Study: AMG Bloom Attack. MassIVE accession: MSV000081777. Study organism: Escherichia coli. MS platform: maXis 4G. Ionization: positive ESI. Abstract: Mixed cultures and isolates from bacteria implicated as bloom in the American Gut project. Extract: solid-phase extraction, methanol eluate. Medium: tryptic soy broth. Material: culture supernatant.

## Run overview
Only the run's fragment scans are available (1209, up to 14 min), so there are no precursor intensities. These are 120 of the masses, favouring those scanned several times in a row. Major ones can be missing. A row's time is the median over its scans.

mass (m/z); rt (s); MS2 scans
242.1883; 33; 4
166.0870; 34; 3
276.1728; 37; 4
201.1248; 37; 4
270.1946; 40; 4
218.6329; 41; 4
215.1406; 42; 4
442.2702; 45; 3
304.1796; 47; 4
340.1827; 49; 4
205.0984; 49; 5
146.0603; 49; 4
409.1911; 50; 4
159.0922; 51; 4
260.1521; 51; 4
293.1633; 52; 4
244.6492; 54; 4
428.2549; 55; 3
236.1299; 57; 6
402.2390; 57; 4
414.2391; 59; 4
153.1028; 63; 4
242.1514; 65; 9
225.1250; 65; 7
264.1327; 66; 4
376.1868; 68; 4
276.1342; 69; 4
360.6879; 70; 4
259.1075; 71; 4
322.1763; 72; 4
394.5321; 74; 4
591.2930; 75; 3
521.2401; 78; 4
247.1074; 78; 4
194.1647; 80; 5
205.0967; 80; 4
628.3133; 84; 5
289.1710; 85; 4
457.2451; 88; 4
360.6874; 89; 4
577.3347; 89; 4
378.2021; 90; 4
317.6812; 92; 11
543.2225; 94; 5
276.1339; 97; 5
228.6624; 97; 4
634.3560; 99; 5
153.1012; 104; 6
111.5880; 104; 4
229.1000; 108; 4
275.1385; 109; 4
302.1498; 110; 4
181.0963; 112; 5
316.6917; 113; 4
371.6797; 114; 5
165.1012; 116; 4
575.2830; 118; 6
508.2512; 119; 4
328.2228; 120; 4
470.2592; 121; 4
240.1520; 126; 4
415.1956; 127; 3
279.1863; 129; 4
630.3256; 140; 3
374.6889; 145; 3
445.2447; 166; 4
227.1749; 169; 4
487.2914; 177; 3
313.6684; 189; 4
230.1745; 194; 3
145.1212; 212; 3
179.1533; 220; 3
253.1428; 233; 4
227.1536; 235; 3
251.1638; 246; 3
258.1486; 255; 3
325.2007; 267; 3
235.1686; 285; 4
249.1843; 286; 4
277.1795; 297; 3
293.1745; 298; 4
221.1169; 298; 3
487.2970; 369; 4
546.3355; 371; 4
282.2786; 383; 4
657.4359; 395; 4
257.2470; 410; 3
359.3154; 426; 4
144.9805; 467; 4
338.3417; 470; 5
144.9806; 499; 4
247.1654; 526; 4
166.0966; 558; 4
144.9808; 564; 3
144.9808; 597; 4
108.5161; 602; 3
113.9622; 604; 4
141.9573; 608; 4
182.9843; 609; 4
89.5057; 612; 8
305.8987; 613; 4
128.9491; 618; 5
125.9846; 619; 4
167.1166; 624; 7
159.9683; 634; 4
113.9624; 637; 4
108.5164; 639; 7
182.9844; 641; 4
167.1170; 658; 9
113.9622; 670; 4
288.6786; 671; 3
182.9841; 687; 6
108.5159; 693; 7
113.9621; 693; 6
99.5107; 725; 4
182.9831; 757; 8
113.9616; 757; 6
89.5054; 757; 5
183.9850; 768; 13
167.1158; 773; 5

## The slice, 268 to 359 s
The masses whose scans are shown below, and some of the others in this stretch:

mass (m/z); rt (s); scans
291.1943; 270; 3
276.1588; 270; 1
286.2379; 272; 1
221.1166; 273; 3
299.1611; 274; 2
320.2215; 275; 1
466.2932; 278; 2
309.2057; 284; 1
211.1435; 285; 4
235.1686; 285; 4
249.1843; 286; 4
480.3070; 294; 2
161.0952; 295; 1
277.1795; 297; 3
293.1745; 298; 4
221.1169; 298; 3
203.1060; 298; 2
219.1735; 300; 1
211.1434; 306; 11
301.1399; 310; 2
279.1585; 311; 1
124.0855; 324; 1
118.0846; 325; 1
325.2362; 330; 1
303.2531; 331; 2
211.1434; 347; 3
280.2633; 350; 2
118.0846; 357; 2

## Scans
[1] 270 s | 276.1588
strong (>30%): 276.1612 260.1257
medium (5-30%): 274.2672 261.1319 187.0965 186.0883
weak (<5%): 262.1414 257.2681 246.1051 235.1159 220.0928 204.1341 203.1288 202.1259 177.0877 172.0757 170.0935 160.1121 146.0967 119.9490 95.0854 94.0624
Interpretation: Tentative formulas, best first: C16H22NO3+ 0.67. The first would be C16H21NO3 as [M+H]+. If C16H22NO3+: fragments: 262.1414 C15H20NO3+, 260.1257 C15H18NO3+, 172.0757 C11H10NO+, 160.1121 C11H14N+, 146.0967 C10H12N+, 95.0854 C7H11+.

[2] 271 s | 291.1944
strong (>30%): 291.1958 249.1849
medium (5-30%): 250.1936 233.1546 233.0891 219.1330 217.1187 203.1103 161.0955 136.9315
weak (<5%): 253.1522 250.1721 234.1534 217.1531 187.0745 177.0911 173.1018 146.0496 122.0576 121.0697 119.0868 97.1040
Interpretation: Tentative composition C18H27O3+. This scan alone may not settle the call. Confidence 0.78.
Peak formulas, by exact mass:
291.1958 = C18H27O3+ (precursor)
249.1849 = C16H25O2+
233.1546 = C15H21O2+
161.0955 = C11H13O+
Possible structures for C18H26O3 [M+H]+ (probability):
Octinoxate, CCCCC(CC)COC(=O)C=Cc1ccc(OC)cc1, p=31%
none of these, p=69%

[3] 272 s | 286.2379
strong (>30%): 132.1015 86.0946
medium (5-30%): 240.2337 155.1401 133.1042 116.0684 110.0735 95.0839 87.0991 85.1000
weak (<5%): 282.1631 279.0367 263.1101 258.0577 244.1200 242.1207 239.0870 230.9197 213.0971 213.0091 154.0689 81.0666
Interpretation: [M+H]+ of C16H31NO3; a weak lead is Leu-C10:0, CCCCCCCCCC(=O)NC(CC(C)C)C(=O)O or something close to it. Confidence 0.58.
Peak formulas, by exact mass:
132.1015 = C6H14NO2+
116.0684 = C5H10NO2+
95.0839 = C7H11+
86.0946 = C5H12N+
85.1000 = C6H13+
Possible structures for C16H31NO3 [M+H]+ (probability):
Leu-C10:0, CCCCCCCCCC(=O)NC(CC(C)C)C(=O)O, p=43%
2-(decanoylamino)hexanoic acid, CCCCCCCCCC(=O)NC(CCCC)C(=O)O, p=13%
none of these, p=44%

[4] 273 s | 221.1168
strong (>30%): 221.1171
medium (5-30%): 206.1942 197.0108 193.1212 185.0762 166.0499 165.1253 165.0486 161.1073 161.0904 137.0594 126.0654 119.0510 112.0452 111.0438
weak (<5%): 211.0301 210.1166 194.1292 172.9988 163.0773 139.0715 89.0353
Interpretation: Tentative composition C13H17O3+.

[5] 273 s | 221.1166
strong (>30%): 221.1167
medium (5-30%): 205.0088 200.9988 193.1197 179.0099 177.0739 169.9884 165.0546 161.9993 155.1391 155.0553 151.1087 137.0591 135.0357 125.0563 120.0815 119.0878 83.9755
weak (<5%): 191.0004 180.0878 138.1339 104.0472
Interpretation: Neutral losses: CO to 193.1197, C4H8 to 165.0546.

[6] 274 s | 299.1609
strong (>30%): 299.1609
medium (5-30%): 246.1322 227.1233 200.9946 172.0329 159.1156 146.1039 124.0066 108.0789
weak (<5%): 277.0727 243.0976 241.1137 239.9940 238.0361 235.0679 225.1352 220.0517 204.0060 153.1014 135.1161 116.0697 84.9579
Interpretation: Tentative composition C17H24NaO3+. This ion alone may not settle the call.

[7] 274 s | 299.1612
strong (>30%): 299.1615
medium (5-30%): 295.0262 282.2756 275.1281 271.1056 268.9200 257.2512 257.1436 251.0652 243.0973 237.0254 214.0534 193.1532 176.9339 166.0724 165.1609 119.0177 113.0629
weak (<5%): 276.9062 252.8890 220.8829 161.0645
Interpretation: Tentative composition C17H24NaO3+. This ion alone may not settle the call.

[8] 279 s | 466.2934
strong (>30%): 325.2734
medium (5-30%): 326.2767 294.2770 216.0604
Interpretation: Fragments are those of a lysophosphatidylethanolamine. Mass fits LPE 17:1, C22H44NO7P, as [M+H]+.
Peak formulas, by exact mass:
325.2734 = C20H37O3+
294.2770 = C19H36NO+
216.0604 = C5H15NO6P+

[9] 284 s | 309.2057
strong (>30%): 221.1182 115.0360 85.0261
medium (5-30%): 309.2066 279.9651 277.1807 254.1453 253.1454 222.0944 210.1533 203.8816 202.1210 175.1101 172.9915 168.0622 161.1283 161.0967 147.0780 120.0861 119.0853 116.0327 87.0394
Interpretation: Small ions: 119.0853 C9H11+.

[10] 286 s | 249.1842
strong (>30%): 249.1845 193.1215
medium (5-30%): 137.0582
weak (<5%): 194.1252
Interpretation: [M+H]+ of C16H24O2, probably 3',5'-Bis(tert-butyl)-4'-hydroxyacetophenone, CC(=O)c1cc(C(C)(C)C)c(O)c(C(C)(C)C)c1. Confidence 0.86.
Peak formulas, by exact mass:
249.1845 = C16H25O2+ (precursor)
193.1215 = C12H17O2+ (piece *c1cc(C(C)=O)cc(C(C)(C)C)c1O)
137.0582 = C8H9O2+
Possible structures for C16H24O2 [M+H]+ (probability):
3',5'-Bis(tert-butyl)-4'-hydroxyacetophenone, CC(=O)c1cc(C(C)(C)C)c(O)c(C(C)(C)C)c1, p=86%
1-(3,5-dibutyl-4-hydroxyphenyl)ethanone, CCCCc1cc(C(C)=O)cc(CCCC)c1O, p=4%
none of these, p=10%

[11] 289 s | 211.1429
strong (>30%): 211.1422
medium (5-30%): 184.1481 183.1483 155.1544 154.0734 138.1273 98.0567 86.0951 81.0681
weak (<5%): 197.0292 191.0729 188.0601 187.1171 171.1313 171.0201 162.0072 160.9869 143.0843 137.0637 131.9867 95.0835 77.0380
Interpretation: Composition C11H19N2O2+; not identified further. This scan alone may not settle the call.

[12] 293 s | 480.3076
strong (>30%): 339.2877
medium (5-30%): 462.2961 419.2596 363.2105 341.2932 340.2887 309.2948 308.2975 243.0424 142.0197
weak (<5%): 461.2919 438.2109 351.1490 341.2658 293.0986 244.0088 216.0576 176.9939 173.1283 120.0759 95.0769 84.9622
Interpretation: Lipid: LPE 18:1 (C23H46NO7P, [M+H]+).
Peak formulas, by exact mass:
462.2961 = C23H45NO6P+
339.2877 = C21H39O3+
176.9939 = C5H6O5P+

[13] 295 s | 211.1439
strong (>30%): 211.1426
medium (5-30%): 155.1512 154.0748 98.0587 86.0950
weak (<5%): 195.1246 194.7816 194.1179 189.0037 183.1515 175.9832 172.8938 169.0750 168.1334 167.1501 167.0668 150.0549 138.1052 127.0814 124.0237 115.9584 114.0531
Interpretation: Composition C11H19N2O2+; not identified further. Confidence 0.90.
Peak formulas, by exact mass:
211.1426 = C11H19N2O2+ (precursor)
194.1179 = C11H16NO2+
114.0531 = C5H8NO2+
98.0587 = C5H8NO+
86.0950 = C5H12N+
Possible structures for C11H18N2O2 [M+H]+ (probability):
Cyclo(proline-leucine), CC(C)CC1NC(=O)C2CCCN2C1=O, p=10%
CCCCC1NC(=O)C2CCCN2C1=O, p=7%
none of these, p=83%

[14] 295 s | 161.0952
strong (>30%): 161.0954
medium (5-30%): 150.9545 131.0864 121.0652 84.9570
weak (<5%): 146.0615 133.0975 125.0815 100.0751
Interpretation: Tentative composition C11H13O+. This scan alone may not settle the call.

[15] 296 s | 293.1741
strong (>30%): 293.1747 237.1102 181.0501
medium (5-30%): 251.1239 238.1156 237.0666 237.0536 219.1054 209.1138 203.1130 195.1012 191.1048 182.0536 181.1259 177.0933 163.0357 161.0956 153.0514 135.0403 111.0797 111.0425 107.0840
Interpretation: Ion C17H25O4+, likely [M+H]+ of C17H24O4; structure open. Confidence 0.78.
Peak formulas, by exact mass:
293.1747 = C17H25O4+ (precursor)
251.1239 = C14H19O4+
237.1102 = C13H17O4+
195.1012 = C11H15O3+
191.1048 = C12H15O2+
181.0501 = C9H9O4+
161.0956 = C11H13O+
111.0797 = C7H11O+
111.0425 = C6H7O2+
107.0840 = C8H11+

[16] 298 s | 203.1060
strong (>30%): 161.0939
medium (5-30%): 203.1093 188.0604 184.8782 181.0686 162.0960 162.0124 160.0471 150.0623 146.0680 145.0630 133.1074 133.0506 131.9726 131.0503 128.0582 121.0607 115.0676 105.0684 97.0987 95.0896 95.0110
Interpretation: Tentative composition C13H15O2+. Confidence 0.68.
Peak formulas, by exact mass:
161.0939 = C11H13O+
145.0630 = C10H9O+
105.0684 = C8H9+
95.0110 = C5H3O2+
Possible structures for C13H14O2 [M+H]+ (probability):
octadecanoyl-[ACP], C=C(C)C1Cc2cc(C(C)=O)ccc2O1, p=11%
none of these, p=89%

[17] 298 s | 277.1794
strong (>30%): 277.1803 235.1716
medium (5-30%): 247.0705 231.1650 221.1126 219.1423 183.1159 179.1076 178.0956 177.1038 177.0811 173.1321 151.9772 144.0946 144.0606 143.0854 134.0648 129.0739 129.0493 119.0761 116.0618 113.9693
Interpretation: Tentative composition C17H25O3+. This scan alone may not settle the call.

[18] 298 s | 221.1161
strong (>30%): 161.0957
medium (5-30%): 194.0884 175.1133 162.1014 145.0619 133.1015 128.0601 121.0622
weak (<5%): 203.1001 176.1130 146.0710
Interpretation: Tentative composition C13H17O3+. Confidence 0.73.
Peak formulas, by exact mass:
161.0957 = C11H13O+
133.1015 = C10H13+

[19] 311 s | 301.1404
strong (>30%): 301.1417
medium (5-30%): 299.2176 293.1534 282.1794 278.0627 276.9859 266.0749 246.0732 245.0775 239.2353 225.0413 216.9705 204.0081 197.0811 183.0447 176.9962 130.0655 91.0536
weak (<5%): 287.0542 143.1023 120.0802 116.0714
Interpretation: Neutral losses: C4H8 to 245.0775. Small ions: 116.0714 C5H10NO2+.

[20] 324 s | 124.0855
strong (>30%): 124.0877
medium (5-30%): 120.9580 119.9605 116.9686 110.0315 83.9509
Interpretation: Tentative composition C6H10N3+. This scan alone may not settle the call.

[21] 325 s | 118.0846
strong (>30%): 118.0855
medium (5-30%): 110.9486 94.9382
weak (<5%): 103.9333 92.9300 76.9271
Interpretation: Reads as inorganic or metal-containing ion. This scan alone may not settle the call. Confidence 0.66.

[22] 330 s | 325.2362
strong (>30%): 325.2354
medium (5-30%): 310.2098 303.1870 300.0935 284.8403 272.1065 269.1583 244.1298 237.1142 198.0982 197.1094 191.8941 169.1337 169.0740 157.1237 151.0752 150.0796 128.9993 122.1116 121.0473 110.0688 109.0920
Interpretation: Composition C17H34NaO4+; not identified further. This ion alone may not settle the call.

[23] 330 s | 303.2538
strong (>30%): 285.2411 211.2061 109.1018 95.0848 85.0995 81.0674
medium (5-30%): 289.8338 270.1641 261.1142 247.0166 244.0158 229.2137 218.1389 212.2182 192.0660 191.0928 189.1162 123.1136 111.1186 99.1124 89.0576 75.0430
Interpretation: Tentatively the lipid MG 14:0 (C17H34O4, [M+H]+). Confidence 0.60.
Peak formulas, by exact mass:
285.2411 = C17H33O3+
229.2137 = C14H29O2+
211.2061 = C14H27O+
109.1018 = C8H13+
95.0848 = C7H11+
85.0995 = C6H13+
75.0430 = C3H7O2+

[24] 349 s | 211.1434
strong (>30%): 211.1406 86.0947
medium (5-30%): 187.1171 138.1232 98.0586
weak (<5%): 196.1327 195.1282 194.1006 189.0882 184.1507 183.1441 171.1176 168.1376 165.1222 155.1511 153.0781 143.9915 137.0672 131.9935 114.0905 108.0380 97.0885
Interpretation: Ion C11H19N2O2+, likely [M+H]+ of C11H18N2O2; structure open. Confidence 0.72. Likely class: Carboxylic acids and derivatives.
Peak formulas, by exact mass:
211.1406 = C11H19N2O2+ (precursor)
168.1376 = C10H18NO+
114.0905 = C6H12NO+
98.0586 = C5H8NO+
86.0947 = C5H12N+
Possible structures for C11H18N2O2 [M+H]+ (probability):
Cyclo(proline-leucine), CC(C)CC1NC(=O)C2CCCN2C1=O, p=7%
CCCCC1NC(=O)C2CCCN2C1=O, p=3%
none of these, p=90%

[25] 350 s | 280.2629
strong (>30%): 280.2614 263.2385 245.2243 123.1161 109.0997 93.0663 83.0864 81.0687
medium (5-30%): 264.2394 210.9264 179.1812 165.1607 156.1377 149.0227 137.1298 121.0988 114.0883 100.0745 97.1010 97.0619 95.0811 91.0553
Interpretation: Tentative composition C18H34NO+.

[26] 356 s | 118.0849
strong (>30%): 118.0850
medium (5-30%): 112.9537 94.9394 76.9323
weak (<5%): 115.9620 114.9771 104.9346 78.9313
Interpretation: Reads as inorganic or metal-containing ion. This scan alone may not settle the call. Confidence 0.70.

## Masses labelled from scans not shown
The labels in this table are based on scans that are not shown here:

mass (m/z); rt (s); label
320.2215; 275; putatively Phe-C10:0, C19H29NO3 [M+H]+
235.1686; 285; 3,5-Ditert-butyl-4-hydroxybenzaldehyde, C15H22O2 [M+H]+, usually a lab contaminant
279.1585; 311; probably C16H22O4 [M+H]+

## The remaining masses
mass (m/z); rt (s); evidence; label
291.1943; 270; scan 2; tentatively C18H27O3+
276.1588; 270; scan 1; unknown
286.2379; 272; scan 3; tentatively Leu-C10:0 or an isomer, C16H31NO3 [M+H]+
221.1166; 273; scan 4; tentatively C13H17O3+
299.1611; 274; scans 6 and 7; tentatively C17H24NaO3+
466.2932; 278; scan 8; LPE 17:1, C22H44NO7P [M+H]+
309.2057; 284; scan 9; unknown
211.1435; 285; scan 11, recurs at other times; probably C11H19N2O2+ (perhaps background, or a peak's tail)
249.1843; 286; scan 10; likely 3',5'-Bis(tert-butyl)-4'-hydroxyacetophenone, C16H24O2 [M+H]+, usually a lab contaminant
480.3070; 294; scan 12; LPE 18:1, C23H46NO7P [M+H]+
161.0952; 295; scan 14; tentatively C11H13O+
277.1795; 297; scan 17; tentatively C17H25O3+
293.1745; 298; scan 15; probably C17H24O4 [M+H]+
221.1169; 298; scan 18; tentatively C13H17O3+
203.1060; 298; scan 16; tentatively C13H15O2+
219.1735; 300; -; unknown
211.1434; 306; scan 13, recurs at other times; C11H19N2O2+ (perhaps background, or a peak's tail)
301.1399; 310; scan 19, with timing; probably [M+Na]+ of the molecule that gives 279.1585 (C16H22O4)
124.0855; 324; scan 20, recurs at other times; tentatively C6H10N3+ (perhaps background, or a peak's tail)
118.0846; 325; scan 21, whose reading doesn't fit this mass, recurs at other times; unknown (perhaps background, or a peak's tail)
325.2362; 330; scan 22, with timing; probably [M+Na]+ of the molecule that gives 303.2531 (tentatively MG 14:0)
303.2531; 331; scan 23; tentatively MG 14:0, C17H34O4 [M+H]+
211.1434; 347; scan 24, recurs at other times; probably C11H18N2O2 [M+H]+ (perhaps background, or a peak's tail)
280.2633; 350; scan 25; tentatively C18H34NO+
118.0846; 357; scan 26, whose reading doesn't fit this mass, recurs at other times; unknown (perhaps background, or a peak's tail)

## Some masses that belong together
- At 311 s, 2 masses probably come from one molecule, C16H22O4: 279.1585 [M+H]+ and 301.1399 [M+Na]+.
- At 331 s, 2 masses probably come from one molecule, tentatively MG 14:0 (C17H34O4): 303.2531 [M+H]+ and 325.2362 [M+Na]+.